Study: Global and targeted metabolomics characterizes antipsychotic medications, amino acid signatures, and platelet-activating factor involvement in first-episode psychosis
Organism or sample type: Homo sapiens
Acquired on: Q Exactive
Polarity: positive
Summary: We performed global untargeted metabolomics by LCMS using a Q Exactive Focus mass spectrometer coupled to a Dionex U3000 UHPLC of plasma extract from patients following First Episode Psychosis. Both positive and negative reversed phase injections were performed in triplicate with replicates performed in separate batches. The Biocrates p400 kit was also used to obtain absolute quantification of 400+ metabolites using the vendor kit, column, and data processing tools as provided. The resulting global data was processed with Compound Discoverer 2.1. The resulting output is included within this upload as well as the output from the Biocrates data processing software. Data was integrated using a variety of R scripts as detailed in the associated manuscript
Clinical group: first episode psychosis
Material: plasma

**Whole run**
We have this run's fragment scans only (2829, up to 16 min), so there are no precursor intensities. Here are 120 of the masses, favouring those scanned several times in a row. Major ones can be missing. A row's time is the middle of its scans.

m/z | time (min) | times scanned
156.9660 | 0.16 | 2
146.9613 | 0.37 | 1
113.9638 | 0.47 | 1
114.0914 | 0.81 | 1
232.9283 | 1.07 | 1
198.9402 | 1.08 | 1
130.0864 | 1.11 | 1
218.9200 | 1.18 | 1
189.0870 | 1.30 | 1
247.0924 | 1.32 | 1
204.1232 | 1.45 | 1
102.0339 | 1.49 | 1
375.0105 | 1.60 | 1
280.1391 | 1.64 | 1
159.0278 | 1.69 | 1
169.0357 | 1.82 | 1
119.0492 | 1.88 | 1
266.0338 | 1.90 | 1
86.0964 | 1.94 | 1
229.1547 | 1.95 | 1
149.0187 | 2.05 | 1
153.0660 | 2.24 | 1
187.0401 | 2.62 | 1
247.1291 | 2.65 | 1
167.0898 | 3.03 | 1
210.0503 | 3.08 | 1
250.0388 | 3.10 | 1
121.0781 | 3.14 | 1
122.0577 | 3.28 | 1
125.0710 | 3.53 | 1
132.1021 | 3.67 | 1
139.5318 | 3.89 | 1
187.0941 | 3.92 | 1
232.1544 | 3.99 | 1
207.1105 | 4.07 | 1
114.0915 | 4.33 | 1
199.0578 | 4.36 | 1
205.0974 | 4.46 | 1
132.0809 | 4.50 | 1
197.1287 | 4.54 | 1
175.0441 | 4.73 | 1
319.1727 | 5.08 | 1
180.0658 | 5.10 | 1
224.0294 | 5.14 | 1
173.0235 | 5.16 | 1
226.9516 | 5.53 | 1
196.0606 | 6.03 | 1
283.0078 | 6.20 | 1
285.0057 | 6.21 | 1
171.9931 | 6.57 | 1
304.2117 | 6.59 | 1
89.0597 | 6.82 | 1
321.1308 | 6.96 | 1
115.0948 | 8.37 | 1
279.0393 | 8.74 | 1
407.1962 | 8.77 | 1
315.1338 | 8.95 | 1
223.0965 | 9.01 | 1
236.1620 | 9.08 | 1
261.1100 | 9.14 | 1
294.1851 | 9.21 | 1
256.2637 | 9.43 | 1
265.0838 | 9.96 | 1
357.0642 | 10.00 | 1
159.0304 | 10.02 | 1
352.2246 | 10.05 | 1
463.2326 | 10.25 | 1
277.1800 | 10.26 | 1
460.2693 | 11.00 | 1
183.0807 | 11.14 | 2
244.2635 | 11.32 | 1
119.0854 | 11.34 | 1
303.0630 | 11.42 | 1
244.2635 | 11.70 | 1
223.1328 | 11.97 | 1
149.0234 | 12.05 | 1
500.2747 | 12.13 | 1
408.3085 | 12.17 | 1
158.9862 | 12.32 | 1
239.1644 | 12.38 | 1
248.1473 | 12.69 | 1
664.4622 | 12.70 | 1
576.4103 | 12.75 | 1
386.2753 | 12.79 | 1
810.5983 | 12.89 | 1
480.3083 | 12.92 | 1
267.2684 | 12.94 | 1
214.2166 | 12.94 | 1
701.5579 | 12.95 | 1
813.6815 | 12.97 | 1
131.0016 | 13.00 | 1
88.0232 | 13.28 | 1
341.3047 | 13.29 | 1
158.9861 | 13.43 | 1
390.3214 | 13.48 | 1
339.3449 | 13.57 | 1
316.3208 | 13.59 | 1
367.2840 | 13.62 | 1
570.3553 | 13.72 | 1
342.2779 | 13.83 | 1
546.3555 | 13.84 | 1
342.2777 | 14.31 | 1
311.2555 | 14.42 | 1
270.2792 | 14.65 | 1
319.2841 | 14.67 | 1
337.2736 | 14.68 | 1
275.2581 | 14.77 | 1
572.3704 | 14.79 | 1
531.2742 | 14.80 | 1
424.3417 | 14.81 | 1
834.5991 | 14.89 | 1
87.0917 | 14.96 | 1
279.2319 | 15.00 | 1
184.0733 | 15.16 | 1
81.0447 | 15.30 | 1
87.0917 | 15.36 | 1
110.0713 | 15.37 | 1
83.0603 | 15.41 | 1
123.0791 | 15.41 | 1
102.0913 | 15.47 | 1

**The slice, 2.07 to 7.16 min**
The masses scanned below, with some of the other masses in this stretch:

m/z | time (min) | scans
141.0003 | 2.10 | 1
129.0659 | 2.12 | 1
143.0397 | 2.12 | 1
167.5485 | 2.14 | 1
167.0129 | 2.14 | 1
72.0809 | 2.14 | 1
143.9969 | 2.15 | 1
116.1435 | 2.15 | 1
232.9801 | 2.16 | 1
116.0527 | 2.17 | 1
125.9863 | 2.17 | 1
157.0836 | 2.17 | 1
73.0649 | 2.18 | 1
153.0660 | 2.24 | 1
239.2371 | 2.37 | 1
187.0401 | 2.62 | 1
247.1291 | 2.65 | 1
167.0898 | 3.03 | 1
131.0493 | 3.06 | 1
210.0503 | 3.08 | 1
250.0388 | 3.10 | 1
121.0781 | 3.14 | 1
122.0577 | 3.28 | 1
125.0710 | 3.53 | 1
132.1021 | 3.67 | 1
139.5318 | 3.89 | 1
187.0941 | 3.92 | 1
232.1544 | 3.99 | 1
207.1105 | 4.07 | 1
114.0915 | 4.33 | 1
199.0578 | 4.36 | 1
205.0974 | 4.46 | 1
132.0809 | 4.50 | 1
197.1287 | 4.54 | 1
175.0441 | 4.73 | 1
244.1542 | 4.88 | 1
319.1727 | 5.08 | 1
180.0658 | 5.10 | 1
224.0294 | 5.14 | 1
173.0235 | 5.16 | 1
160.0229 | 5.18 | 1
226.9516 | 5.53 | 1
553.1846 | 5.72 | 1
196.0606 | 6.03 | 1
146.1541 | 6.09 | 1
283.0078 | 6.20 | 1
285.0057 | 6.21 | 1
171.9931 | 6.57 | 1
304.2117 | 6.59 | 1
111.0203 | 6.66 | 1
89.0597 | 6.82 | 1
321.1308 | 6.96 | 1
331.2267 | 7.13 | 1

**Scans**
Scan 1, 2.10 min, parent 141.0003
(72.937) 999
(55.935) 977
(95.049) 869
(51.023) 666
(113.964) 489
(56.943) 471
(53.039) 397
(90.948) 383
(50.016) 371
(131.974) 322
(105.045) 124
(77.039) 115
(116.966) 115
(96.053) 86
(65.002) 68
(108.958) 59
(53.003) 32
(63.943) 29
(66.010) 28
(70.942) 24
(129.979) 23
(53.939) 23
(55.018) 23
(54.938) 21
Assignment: The ion is C6H5O2S+. Some main peaks are unassigned, so the spectrum may be mixed.

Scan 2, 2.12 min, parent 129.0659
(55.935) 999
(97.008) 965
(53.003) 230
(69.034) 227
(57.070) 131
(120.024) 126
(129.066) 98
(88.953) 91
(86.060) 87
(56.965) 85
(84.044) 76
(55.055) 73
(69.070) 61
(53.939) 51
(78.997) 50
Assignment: The ion is C5H9N2O2+. Some main peaks are unassigned, so the spectrum may be mixed.

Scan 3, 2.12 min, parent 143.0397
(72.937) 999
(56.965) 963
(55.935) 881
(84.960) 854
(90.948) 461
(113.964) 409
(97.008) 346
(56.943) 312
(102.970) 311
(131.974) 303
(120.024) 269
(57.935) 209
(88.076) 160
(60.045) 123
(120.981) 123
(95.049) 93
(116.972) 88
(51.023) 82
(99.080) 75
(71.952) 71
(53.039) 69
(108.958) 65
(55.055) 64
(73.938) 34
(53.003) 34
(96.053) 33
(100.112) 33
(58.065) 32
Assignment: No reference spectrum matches. Formula: undetermined. Small ions: 95.049 C6H7O+.

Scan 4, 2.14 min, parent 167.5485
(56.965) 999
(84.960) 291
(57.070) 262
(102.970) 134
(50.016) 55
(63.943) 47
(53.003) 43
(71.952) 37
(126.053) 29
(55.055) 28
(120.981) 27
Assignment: Likely inorganic or metal-containing ion.

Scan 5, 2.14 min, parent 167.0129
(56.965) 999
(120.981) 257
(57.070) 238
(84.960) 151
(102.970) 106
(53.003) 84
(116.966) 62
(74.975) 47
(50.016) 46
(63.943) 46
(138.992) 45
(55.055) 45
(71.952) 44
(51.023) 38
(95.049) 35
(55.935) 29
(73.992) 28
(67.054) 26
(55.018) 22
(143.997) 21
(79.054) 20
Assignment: Likely inorganic or metal-containing ion.

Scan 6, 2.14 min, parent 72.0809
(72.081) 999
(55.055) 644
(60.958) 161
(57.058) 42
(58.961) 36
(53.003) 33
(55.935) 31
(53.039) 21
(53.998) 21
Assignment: The ion is C4H10N+.
Assigned peaks: 72.081 precursor; 55.055 C4H7+

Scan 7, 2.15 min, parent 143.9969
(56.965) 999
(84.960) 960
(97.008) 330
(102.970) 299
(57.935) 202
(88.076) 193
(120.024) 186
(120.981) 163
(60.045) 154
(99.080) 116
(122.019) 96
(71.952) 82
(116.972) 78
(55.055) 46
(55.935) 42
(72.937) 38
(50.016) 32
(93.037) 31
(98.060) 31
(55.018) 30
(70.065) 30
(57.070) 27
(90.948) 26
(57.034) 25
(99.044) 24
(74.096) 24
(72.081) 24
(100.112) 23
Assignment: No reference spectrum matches. Formula: undetermined.

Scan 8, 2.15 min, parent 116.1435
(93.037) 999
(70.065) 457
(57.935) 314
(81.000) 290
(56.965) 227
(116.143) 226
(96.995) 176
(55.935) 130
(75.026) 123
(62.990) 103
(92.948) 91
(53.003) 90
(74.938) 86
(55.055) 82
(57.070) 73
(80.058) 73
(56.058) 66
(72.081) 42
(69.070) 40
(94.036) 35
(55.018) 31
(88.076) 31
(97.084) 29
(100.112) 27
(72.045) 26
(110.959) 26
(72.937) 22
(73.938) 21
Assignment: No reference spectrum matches. Formula: undetermined. Small ions: 57.070 C4H9+.

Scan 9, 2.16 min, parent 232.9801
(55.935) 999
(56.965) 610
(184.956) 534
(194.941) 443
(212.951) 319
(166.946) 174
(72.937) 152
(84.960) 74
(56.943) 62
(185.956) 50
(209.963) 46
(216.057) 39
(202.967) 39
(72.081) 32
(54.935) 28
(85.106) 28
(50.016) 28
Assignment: Likely inorganic or metal-containing ion.

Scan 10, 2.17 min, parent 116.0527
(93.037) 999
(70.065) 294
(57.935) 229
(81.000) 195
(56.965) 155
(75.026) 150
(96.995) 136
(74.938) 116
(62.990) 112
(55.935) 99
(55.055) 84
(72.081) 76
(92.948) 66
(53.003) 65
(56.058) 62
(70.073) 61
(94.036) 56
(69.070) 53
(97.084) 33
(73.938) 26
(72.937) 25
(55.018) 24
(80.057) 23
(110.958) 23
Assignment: Probably not a sample metabolite as such: aluminium adduct ion, AlC3H9N2O+. A better scan would help confirm this.

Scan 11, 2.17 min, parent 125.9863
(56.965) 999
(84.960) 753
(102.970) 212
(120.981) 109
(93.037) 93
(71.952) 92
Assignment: Likely inorganic or metal-containing ion.

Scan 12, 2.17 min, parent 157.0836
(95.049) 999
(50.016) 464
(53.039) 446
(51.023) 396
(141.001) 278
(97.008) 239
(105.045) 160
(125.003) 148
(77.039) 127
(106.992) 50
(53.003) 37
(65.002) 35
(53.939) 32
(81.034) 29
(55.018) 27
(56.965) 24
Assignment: Best ion formula, uncertain: C6H14NaO3+. This spectrum alone may not be enough to confirm it.

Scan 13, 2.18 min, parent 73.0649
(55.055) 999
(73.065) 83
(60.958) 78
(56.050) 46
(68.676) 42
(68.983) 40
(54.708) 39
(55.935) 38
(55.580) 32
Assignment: C4H9O+; most likely C4H8O as [M+H]+. No structure assigned. Class: Organooxygen compounds.
Ranked candidates for C4H8O [M+H]+: 2-methylpropanal, CC(C)C=O, p=0.17; 3-Buten-1-ol, C=CCCO, p=0.07; Cyclobutanol, OC1CCC1, p=0.06; Butanone, CCC(C)=O, p=0.06; none of these, p=0.64
Assigned peaks: 73.065 precursor; 55.055 C4H7+

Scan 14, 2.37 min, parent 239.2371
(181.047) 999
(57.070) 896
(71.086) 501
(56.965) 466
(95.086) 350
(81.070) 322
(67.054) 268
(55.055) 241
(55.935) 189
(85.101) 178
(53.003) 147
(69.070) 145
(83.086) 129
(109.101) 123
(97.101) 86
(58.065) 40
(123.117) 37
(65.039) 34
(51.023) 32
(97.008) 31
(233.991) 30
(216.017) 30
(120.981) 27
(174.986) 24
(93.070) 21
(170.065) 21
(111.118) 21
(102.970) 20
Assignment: The ion is C16H31O+.
Ranked candidates for C16H32O2 [M+H-H2O]+: Palmitic acid, CCCCCCCCCCCCCCCC(=O)O, p=0.08; 1-hydroxyhexadecan-5-one, CCCCCCCCCCCC(=O)CCCCO, p=0.05; 1-hydroxyhexadecan-4-one, CCCCCCCCCCCCC(=O)CCCO, p=0.05; CCCCCCCCCCCC(=O)CCC(C)O (in silico), p=0.03; none of these, p=0.79
Assigned peaks: 109.101 C8H13+; 97.101 C7H13+; 95.086 C7H11+; 85.101 C6H13+; 83.086 C6H11+; 81.070 C6H9+; 71.086 C5H11+; 69.070 C5H9+; 67.054 C5H7+; 57.070 C4H9+; 55.055 C4H7+

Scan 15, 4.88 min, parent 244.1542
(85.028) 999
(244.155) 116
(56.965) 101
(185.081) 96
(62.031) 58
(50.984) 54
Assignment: The ion is C12H22NO4+.
Assigned peaks: 244.155 precursor; 185.081 C9H13O4+; 85.028 C4H5O2+

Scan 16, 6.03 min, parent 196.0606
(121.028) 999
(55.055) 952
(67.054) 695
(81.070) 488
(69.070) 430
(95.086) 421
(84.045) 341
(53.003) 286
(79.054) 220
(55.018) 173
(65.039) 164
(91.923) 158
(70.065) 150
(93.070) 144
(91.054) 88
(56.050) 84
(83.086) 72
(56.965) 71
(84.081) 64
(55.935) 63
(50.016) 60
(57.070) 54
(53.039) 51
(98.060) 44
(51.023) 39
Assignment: C9H10NO4+; most likely C9H9NO4 as [M+H]+. No structure assigned.
Assigned peaks: 121.028 C7H5O2+; 98.060 C5H8NO+; 93.070 C7H9+; 91.054 C7H7+; 84.045 C4H6NO+; 81.070 C6H9+; 79.054 C6H7+; 67.054 C5H7+; 65.039 C5H5+; 56.050 C3H6N+; 55.055 C4H7+; 55.018 C3H3O+; 53.039 C4H5+; 53.003 C3HO+

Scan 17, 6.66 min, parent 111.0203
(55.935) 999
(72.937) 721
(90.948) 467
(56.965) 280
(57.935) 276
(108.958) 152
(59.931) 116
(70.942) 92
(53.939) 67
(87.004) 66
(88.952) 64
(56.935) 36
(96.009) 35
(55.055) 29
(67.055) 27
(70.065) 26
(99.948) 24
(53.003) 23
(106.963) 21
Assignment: Likely inorganic or metal-containing ion.

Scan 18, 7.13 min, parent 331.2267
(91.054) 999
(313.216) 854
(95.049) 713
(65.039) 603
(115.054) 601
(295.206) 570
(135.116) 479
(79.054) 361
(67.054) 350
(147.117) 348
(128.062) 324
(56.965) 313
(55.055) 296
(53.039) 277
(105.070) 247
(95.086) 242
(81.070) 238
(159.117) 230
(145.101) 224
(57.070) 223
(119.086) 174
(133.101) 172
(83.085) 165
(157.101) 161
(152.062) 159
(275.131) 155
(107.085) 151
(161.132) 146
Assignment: The ion is C21H31O3+.
Assigned peaks: 313.216 C21H29O2+; 295.206 C21H27O+; 161.132 C12H17+; 159.117 C12H15+; 157.101 C12H13+; 152.062 C12H8+•; 147.117 C11H15+; 145.101 C11H13+; 135.116 C10H15+; 133.101 C10H13+; 128.062 C10H8+•; 119.086 C9H11+; 115.054 C9H7+; 107.085 C8H11+; 105.070 C8H9+; 95.086 C7H11+; 95.049 C6H7O+; 91.054 C7H7+; 83.085 C6H11+; 81.070 C6H9+; 79.054 C6H7+; 67.054 C5H7+; 65.039 C5H5+; 57.070 C4H9+; 55.055 C4H7+; 53.039 C4H5+

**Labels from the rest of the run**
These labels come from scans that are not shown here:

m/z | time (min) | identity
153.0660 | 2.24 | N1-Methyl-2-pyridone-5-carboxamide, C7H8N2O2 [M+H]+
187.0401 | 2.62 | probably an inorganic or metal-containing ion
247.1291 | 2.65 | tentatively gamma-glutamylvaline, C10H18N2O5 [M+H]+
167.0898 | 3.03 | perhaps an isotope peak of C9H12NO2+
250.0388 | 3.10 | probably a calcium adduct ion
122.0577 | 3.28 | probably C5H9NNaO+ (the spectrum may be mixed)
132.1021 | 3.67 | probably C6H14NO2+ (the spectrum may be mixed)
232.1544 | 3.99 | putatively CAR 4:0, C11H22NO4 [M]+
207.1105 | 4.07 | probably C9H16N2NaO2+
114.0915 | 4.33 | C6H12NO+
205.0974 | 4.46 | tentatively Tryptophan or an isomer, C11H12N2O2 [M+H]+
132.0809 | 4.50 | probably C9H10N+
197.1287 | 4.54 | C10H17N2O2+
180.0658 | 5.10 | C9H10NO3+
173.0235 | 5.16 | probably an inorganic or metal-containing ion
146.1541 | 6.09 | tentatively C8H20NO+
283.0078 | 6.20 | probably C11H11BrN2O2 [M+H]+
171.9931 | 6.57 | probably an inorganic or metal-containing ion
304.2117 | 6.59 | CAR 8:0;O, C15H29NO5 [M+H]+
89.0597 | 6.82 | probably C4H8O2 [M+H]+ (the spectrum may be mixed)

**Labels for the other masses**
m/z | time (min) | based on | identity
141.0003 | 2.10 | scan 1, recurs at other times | probably C6H5O2S+ (the spectrum may be mixed) (perhaps background, or a peak's tail)
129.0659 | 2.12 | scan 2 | probably C5H9N2O2+ (the spectrum may be mixed)
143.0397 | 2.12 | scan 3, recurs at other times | not assigned (perhaps background, or a peak's tail)
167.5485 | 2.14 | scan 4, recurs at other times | probably an inorganic or metal-containing ion (perhaps background, or a peak's tail)
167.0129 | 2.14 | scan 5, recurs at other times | probably an inorganic or metal-containing ion (perhaps background, or a peak's tail)
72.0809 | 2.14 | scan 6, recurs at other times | C4H10N+ (perhaps background, or a peak's tail)
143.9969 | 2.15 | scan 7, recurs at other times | not assigned (perhaps background, or a peak's tail)
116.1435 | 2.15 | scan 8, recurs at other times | not assigned (perhaps background, or a peak's tail)
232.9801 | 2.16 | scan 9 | probably an inorganic or metal-containing ion
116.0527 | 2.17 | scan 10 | probably an aluminium adduct ion
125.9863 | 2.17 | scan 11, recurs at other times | probably an inorganic or metal-containing ion (perhaps background, or a peak's tail)
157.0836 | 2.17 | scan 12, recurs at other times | tentatively C6H14NaO3+ (perhaps background, or a peak's tail)
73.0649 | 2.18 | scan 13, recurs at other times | probably C4H8O [M+H]+ (perhaps background, or a peak's tail)
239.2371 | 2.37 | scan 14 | C16H31O+
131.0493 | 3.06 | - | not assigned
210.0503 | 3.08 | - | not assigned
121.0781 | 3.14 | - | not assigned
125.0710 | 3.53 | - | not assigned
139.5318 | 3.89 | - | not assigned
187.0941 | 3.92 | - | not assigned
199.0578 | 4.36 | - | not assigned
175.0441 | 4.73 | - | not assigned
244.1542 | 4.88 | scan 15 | C12H22NO4+
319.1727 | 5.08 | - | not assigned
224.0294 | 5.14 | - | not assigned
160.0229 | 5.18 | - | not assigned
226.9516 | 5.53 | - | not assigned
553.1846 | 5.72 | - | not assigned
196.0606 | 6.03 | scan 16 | probably C9H9NO4 [M+H]+
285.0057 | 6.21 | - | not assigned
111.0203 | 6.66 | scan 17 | probably an inorganic or metal-containing ion
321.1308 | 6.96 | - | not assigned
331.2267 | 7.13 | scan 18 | C21H31O3+